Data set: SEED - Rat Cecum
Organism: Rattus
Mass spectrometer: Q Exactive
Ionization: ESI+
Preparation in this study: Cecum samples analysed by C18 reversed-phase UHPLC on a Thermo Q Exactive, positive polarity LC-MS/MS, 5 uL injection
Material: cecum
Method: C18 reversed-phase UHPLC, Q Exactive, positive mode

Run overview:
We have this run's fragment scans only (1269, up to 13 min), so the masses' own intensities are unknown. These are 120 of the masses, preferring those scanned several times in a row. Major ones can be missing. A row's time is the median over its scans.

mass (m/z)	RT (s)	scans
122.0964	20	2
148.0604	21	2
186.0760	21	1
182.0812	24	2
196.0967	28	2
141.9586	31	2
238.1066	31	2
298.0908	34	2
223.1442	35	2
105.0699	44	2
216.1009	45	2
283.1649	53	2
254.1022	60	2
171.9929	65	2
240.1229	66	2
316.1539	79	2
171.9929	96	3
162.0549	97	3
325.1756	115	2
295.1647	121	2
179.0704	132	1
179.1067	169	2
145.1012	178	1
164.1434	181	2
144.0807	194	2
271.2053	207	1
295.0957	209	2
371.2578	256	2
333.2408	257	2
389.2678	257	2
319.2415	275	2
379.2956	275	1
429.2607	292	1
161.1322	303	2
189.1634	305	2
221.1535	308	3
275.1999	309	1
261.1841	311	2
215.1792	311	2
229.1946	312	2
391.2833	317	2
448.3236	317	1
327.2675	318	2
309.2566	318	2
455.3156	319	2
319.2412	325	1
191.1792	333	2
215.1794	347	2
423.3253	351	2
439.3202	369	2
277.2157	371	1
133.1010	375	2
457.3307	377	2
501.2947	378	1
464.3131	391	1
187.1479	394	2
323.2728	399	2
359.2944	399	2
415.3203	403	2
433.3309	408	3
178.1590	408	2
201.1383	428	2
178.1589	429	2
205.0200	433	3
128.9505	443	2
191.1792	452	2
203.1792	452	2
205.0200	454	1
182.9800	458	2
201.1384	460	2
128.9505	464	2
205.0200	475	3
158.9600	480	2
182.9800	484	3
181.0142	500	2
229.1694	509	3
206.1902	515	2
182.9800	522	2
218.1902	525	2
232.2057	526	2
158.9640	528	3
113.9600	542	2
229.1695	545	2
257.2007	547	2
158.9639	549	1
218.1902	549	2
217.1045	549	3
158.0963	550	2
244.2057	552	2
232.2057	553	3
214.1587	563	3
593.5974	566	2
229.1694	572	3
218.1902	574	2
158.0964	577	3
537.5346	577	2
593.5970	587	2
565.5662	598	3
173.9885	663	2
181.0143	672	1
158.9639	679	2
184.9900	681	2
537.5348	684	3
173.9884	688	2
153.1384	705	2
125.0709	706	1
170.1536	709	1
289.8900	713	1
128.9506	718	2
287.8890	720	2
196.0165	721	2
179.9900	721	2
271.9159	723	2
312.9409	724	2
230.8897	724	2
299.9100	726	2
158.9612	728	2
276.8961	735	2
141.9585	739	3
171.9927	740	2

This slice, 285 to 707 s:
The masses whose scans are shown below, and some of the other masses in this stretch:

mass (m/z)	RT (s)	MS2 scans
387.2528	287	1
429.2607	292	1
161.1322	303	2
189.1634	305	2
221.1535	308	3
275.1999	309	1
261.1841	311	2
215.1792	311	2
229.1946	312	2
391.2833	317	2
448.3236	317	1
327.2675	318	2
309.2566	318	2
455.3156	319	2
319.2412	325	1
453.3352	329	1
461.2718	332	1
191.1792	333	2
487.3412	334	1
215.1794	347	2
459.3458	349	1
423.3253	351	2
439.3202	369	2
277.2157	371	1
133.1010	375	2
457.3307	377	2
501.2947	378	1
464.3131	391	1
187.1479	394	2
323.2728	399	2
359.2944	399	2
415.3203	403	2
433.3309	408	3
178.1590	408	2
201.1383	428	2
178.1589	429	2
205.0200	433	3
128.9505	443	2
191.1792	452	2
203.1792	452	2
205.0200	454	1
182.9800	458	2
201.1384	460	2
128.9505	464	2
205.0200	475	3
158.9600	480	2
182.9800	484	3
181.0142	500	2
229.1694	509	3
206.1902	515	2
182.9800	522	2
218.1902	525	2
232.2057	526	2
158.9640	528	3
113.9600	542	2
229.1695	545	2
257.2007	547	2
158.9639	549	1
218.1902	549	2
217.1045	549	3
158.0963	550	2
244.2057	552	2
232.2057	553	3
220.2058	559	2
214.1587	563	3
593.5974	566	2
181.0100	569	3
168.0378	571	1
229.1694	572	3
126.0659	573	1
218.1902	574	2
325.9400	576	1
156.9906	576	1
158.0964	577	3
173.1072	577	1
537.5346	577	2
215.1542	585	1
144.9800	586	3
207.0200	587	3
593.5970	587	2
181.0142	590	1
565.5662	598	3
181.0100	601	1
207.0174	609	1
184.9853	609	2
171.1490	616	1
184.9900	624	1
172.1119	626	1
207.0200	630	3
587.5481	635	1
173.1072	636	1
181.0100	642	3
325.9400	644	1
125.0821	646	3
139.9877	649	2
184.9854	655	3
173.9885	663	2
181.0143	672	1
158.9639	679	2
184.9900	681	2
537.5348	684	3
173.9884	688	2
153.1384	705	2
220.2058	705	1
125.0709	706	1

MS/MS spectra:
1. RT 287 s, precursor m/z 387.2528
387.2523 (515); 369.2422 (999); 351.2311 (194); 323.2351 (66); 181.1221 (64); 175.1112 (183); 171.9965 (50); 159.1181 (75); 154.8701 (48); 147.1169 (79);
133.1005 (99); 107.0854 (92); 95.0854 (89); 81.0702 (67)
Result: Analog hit: 12-Ketolithocholic acid | CC(CCC(=O)O)C1CCC2C3CCC4CC(O)CCC4(C)C3CC(=O)C12C | [M+H-H2O]+ | delta +13.9793 | +O -H2. That gives C24H35O4+. Treat the relationship as a lead only.
Assigned peaks: 387.2523: C24H35O4+ precursor; 369.2422: C24H33O3+; 351.2311: C24H31O2+; 175.1112: C12H15O+; 147.1169: C11H15+; 133.1005: C10H13+; 107.0854: C8H11+; 95.0854: C7H11+; 81.0702: C6H9+

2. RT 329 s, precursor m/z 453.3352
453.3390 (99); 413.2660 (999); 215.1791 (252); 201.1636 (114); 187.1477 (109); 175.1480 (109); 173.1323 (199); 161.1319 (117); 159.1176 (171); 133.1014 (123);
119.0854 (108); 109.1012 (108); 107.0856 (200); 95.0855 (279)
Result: The ion is C30H45O3+.
Assigned peaks: 453.3390: C30H45O3+ precursor; 215.1791: C16H23+; 201.1636: C15H21+; 187.1477: C14H19+; 175.1480: C13H19+; 173.1323: C13H17+; 161.1319: C12H17+; 159.1176: C12H15+; 133.1014: C10H13+; 119.0854: C9H11+; 109.1012: C8H13+; 107.0856: C8H11+; 95.0855: C7H11+

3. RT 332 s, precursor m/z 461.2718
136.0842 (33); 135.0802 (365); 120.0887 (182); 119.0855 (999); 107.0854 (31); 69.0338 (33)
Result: Fragments with one fitting formula: 135.0802 C9H11O+, 119.0855 C9H11+.

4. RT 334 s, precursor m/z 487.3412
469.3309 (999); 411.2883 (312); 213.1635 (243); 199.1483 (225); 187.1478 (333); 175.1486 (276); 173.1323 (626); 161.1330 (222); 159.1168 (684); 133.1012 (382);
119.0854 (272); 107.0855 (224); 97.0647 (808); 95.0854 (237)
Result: The ion is C30H47O5+.
Assigned peaks: 469.3309: C30H45O4+; 411.2883: C27H39O3+; 213.1635: C16H21+; 199.1483: C15H19+; 187.1478: C14H19+; 175.1486: C13H19+; 173.1323: C13H17+; 161.1330: C12H17+; 159.1168: C12H15+; 133.1012: C10H13+; 119.0854: C9H11+; 107.0855: C8H11+; 97.0647: C6H9O+; 95.0854: C7H11+

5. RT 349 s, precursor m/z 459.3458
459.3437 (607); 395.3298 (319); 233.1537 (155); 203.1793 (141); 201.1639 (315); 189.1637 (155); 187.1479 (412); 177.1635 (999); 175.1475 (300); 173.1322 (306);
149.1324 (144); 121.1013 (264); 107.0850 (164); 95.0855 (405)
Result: Formula C29H46O4, ion [M+H]+. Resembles Platanic acid (CC(=O)C1CCC2(C(=O)O)CCC3(C)C(CCC4C5(C)CCC(O)C(C)(C)C5CCC43C)C12) but not peak for peak; possibly an isomer. (Steroids and steroid derivatives).
Assigned peaks: 459.3437: C29H47O4+ precursor; 395.3298: C28H43O+; 233.1537: C15H21O2+; 203.1793: C15H23+; 201.1639: C15H21+; 189.1637: C14H21+; 187.1479: C14H19+; 177.1635: C13H21+; 175.1475: C13H19+; 173.1322: C13H17+; 149.1324: C11H17+; 121.1013: C9H13+; 107.0850: C8H11+; 95.0855: C7H11+

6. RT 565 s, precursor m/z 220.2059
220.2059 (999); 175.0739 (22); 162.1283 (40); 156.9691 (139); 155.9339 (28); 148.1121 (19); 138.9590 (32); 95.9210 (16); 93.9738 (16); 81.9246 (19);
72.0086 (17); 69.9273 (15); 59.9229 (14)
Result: Reads as inorganic or metal-containing ion.

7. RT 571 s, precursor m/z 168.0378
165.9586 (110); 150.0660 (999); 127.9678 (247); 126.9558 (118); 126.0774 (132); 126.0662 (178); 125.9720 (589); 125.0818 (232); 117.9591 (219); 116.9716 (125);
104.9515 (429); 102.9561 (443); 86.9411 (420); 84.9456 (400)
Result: Reads as inorganic or metal-containing ion. A better scan would help confirm this.

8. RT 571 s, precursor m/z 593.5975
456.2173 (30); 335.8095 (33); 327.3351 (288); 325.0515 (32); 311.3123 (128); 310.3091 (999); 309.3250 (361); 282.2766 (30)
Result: Likely CCCCCCCCCCCCCCCCCC(=O)NCCNC(=O)CCCCCCCCCCCCCCCCC or a close isomer (C38H76N2O2, [M+H]+). Likely class: Fatty Acyls.
Assigned peaks: 310.3091: C20H40NO+; 309.3250: C20H41N2+

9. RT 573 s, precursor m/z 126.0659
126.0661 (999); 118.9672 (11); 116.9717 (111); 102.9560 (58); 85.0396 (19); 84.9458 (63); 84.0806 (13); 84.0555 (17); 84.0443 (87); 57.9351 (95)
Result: Ion formula probably C5H8N3O+. A better scan would help confirm this.

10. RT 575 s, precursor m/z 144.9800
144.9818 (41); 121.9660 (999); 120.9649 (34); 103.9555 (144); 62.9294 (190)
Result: Reads as inorganic or metal-containing ion. A better scan would help confirm this.

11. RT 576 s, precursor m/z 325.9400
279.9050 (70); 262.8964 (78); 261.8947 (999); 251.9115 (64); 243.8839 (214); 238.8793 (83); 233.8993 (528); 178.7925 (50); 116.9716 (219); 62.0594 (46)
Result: Reads as inorganic or metal-containing ion.

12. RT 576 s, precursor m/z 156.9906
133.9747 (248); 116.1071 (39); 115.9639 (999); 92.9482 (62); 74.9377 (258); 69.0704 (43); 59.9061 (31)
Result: Reads as inorganic or metal-containing ion.

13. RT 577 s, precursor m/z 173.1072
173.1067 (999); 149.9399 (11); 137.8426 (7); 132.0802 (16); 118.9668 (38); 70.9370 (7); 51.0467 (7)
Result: Ion formula probably C11H13N2+. A better scan would help confirm this.

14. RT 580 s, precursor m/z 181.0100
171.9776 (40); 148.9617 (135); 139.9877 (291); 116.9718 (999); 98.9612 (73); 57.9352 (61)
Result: Reads as inorganic or metal-containing ion.

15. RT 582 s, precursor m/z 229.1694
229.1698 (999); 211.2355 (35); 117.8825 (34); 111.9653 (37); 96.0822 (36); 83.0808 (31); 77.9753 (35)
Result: Ion formula probably C15H21N2+. A better scan would help confirm this.

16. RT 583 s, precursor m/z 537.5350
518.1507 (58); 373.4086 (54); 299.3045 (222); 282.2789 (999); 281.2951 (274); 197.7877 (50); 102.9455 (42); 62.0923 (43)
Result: Likely N-[2-(hexadecanoylamino)ethyl]hexadecanamide, CCCCCCCCCCCCCCCC(=O)NCCNC(=O)CCCCCCCCCCCCCCC or a close isomer (C34H68N2O2, [M+H]+). Likely class: Fatty Acyls.
Assigned peaks: 299.3045: C18H39N2O+; 282.2789: C18H36NO+; 281.2951: C18H37N2+

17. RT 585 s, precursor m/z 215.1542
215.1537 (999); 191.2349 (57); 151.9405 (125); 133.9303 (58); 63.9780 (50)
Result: Reads as inorganic or metal-containing ion. A better scan would help confirm this.

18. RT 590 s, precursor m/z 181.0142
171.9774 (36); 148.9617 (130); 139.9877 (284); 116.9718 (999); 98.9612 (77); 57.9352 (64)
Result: Reads as inorganic or metal-containing ion.

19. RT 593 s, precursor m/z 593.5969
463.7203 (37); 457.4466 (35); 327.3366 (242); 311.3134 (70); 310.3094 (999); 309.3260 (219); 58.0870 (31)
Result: Likely CCCCCCCCCCCCCCCCCC(=O)NCCNC(=O)CCCCCCCCCCCCCCCCC or a close isomer (C38H76N2O2, [M+H]+). Likely class: Fatty Acyls.
Assigned peaks: 327.3366: C20H43N2O+; 310.3094: C20H40NO+; 309.3260: C20H41N2+

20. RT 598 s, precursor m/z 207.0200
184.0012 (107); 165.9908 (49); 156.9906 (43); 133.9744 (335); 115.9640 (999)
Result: Reads as inorganic or metal-containing ion. A better scan would help confirm this.

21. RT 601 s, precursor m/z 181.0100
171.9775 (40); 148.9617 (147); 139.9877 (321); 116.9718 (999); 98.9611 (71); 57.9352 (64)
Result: Reads as inorganic or metal-containing ion.

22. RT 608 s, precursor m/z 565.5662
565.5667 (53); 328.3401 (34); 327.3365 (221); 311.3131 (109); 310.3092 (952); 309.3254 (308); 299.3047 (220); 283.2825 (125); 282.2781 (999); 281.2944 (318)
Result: Likely N-[2-(hexadecanoylamino)ethyl]octadecanamide, CCCCCCCCCCCCCCCCCC(=O)NCCNC(=O)CCCCCCCCCCCCCCC or a close isomer (C36H72N2O2, [M+H]+). Likely class: Fatty Acyls.
Assigned peaks: 565.5667: C36H73N2O2+ precursor; 327.3365: C20H43N2O+; 310.3092: C20H40NO+; 309.3254: C20H41N2+; 299.3047: C18H39N2O+; 282.2781: C18H36NO+; 281.2944: C18H37N2+

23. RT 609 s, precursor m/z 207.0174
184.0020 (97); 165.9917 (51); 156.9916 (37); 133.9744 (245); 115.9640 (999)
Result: Reads as inorganic or metal-containing ion.

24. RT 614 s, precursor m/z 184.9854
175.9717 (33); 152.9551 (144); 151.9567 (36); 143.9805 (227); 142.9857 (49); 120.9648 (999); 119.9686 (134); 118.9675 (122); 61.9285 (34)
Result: Reads as inorganic or metal-containing ion.

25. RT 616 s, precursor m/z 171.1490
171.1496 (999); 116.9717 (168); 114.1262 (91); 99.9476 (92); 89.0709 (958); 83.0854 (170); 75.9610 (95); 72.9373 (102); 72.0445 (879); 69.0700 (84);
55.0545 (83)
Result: Tentatively 3-Cyclohexyl-1,1-dimethylurea, CN(C)C(=O)NC1CCCCC1 (C9H18N2O, [M+H]+).
Chance of each structure for C9H18N2O [M+H]+: 3-Cyclohexyl-1,1-dimethylurea, CN(C)C(=O)NC1CCCCC1 (0.57); not listed (0.43)
Assigned peaks: 171.1496: C9H19N2O+ precursor; 89.0709: C3H9N2O+; 83.0854: C6H11+; 72.0445: C3H6NO+; 69.0700: C5H9+; 55.0545: C4H7+

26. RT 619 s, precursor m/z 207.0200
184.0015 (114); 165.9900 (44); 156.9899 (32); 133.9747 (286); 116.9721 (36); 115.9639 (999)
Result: Reads as inorganic or metal-containing ion. A better scan would help confirm this.

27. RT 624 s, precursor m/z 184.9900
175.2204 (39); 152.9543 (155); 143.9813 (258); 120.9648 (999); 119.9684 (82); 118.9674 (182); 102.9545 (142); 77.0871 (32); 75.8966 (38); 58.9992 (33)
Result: Reads as inorganic or metal-containing ion.

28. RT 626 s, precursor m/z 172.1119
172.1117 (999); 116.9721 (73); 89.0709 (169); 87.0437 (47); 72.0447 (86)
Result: Ion formula probably C12H14N+. A better scan would help confirm this.

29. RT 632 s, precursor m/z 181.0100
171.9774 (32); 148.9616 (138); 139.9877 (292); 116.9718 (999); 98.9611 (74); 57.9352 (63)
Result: Reads as inorganic or metal-containing ion.

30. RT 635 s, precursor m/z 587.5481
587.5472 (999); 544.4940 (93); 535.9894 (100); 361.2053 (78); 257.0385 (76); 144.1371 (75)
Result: The ion is C36H72N2NaO2+. This ion alone may not settle the call.

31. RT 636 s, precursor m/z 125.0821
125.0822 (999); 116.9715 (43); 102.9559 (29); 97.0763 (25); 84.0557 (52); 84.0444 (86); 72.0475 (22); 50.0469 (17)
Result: Ion formula probably C5H9N4+.

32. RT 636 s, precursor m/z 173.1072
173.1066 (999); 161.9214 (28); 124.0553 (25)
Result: The ion is C11H13N2+. A better scan would help confirm this.

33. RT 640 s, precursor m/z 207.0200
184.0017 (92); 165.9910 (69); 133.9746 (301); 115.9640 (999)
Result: Reads as inorganic or metal-containing ion. A better scan would help confirm this.

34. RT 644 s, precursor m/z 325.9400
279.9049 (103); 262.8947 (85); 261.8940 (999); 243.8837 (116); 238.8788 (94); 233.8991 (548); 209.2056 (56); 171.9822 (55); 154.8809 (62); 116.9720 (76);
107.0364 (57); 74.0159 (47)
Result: Reads as inorganic or metal-containing ion.

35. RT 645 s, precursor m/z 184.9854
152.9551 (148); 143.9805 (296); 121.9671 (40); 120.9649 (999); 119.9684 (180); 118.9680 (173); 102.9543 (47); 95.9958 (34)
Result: Reads as inorganic or metal-containing ion.

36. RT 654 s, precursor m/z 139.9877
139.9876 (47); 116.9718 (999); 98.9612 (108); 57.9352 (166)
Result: Reads as inorganic or metal-containing ion.

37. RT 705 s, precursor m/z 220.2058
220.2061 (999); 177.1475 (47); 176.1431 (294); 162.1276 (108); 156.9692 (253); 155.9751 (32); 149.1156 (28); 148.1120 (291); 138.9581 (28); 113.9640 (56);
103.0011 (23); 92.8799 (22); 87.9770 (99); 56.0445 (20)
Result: The ion is C15H26N+.
Assigned peaks: 220.2061: C15H26N+ precursor; 176.1431: C12H18N+; 162.1276: C11H16N+; 148.1120: C10H14N+

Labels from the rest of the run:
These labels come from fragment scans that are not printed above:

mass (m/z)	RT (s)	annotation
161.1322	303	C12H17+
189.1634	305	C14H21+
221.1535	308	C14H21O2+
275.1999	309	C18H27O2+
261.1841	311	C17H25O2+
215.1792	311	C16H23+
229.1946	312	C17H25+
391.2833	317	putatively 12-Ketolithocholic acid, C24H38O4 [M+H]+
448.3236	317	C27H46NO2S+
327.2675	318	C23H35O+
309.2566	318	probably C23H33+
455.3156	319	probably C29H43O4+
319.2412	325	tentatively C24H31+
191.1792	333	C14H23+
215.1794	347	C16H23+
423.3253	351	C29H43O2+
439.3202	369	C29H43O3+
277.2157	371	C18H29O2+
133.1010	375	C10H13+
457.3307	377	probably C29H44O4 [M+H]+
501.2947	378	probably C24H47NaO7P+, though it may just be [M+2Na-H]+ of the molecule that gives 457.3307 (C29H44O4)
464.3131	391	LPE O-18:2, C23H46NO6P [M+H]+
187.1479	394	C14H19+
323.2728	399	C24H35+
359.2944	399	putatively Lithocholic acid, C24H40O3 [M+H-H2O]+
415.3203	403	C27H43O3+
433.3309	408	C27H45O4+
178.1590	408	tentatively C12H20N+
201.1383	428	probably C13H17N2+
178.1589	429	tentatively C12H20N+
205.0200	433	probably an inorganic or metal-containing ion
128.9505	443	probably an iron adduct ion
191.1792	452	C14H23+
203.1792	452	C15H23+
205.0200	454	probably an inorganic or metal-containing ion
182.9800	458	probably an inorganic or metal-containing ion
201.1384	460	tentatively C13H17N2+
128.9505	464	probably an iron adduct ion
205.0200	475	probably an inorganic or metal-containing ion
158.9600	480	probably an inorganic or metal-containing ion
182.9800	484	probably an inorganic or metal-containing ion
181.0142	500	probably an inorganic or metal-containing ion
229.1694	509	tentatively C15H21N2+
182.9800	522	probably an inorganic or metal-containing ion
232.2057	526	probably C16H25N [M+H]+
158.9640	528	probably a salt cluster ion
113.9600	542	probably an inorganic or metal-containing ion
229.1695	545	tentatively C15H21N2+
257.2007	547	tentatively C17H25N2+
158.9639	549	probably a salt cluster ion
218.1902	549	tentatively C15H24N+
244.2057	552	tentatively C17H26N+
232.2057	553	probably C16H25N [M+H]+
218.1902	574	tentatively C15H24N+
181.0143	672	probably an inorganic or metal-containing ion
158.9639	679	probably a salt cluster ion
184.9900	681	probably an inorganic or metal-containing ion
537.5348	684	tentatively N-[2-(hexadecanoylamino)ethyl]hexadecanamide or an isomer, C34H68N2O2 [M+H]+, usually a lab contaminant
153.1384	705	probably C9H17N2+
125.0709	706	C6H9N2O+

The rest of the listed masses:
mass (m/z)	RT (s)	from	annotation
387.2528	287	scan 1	C24H35O4+
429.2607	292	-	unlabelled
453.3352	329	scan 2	C30H45O3+
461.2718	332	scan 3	unlabelled
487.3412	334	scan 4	C30H47O5+
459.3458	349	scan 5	tentatively Platanic acid or an isomer, C29H46O4 [M+H]+
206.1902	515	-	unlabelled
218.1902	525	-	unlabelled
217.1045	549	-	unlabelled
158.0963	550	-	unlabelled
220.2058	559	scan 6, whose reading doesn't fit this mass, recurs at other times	unlabelled (perhaps background, or a peak's tail)
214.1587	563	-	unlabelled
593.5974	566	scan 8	likely CCCCCCCCCCCCCCCCCC(=O)NCCNC(=O)CCCCCCCCCCCCCCCCC or an isomer, C38H76N2O2 [M+H]+, usually a lab contaminant
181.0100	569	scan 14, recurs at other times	probably an inorganic or metal-containing ion (perhaps background, or a peak's tail)
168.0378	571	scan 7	probably an inorganic or metal-containing ion
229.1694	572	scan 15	tentatively C15H21N2+
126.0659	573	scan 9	tentatively C5H8N3O+
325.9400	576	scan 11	probably an inorganic or metal-containing ion
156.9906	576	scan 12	probably an inorganic or metal-containing ion
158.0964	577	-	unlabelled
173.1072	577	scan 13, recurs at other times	tentatively C11H13N2+ (perhaps background, or a peak's tail)
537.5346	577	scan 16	likely N-[2-(hexadecanoylamino)ethyl]hexadecanamide or an isomer, C34H68N2O2 [M+H]+, usually a lab contaminant
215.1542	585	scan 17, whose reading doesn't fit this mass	unlabelled
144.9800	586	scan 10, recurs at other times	probably an inorganic or metal-containing ion (perhaps background, or a peak's tail)
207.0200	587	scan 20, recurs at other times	probably an inorganic or metal-containing ion (perhaps background, or a peak's tail)
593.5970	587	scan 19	likely CCCCCCCCCCCCCCCCCC(=O)NCCNC(=O)CCCCCCCCCCCCCCCCC or an isomer, C38H76N2O2 [M+H]+, usually a lab contaminant
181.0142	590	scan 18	probably an inorganic or metal-containing ion
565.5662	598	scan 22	likely N-[2-(hexadecanoylamino)ethyl]octadecanamide or an isomer, C36H72N2O2 [M+H]+, usually a lab contaminant
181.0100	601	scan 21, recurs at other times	probably an inorganic or metal-containing ion (perhaps background, or a peak's tail)
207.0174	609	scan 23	probably an inorganic or metal-containing ion
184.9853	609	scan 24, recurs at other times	probably an inorganic or metal-containing ion (perhaps background, or a peak's tail)
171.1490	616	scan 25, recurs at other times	tentatively 3-Cyclohexyl-1,1-dimethylurea, C9H18N2O [M+H]+ (perhaps background, or a peak's tail)
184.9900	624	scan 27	probably an inorganic or metal-containing ion
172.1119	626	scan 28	tentatively C12H14N+
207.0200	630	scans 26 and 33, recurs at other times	probably an inorganic or metal-containing ion (perhaps background, or a peak's tail)
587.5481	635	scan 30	probably C36H72N2NaO2+
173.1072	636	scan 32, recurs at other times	probably C11H13N2+ (perhaps background, or a peak's tail)
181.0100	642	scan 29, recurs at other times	probably an inorganic or metal-containing ion (perhaps background, or a peak's tail)
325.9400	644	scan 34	probably an inorganic or metal-containing ion
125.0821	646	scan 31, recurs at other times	tentatively C5H9N4+ (perhaps background, or a peak's tail)
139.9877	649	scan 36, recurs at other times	probably an inorganic or metal-containing ion (perhaps background, or a peak's tail)
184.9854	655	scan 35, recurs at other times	probably an inorganic or metal-containing ion (perhaps background, or a peak's tail)
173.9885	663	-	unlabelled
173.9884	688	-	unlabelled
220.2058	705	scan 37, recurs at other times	C15H26N+ (perhaps background, or a peak's tail)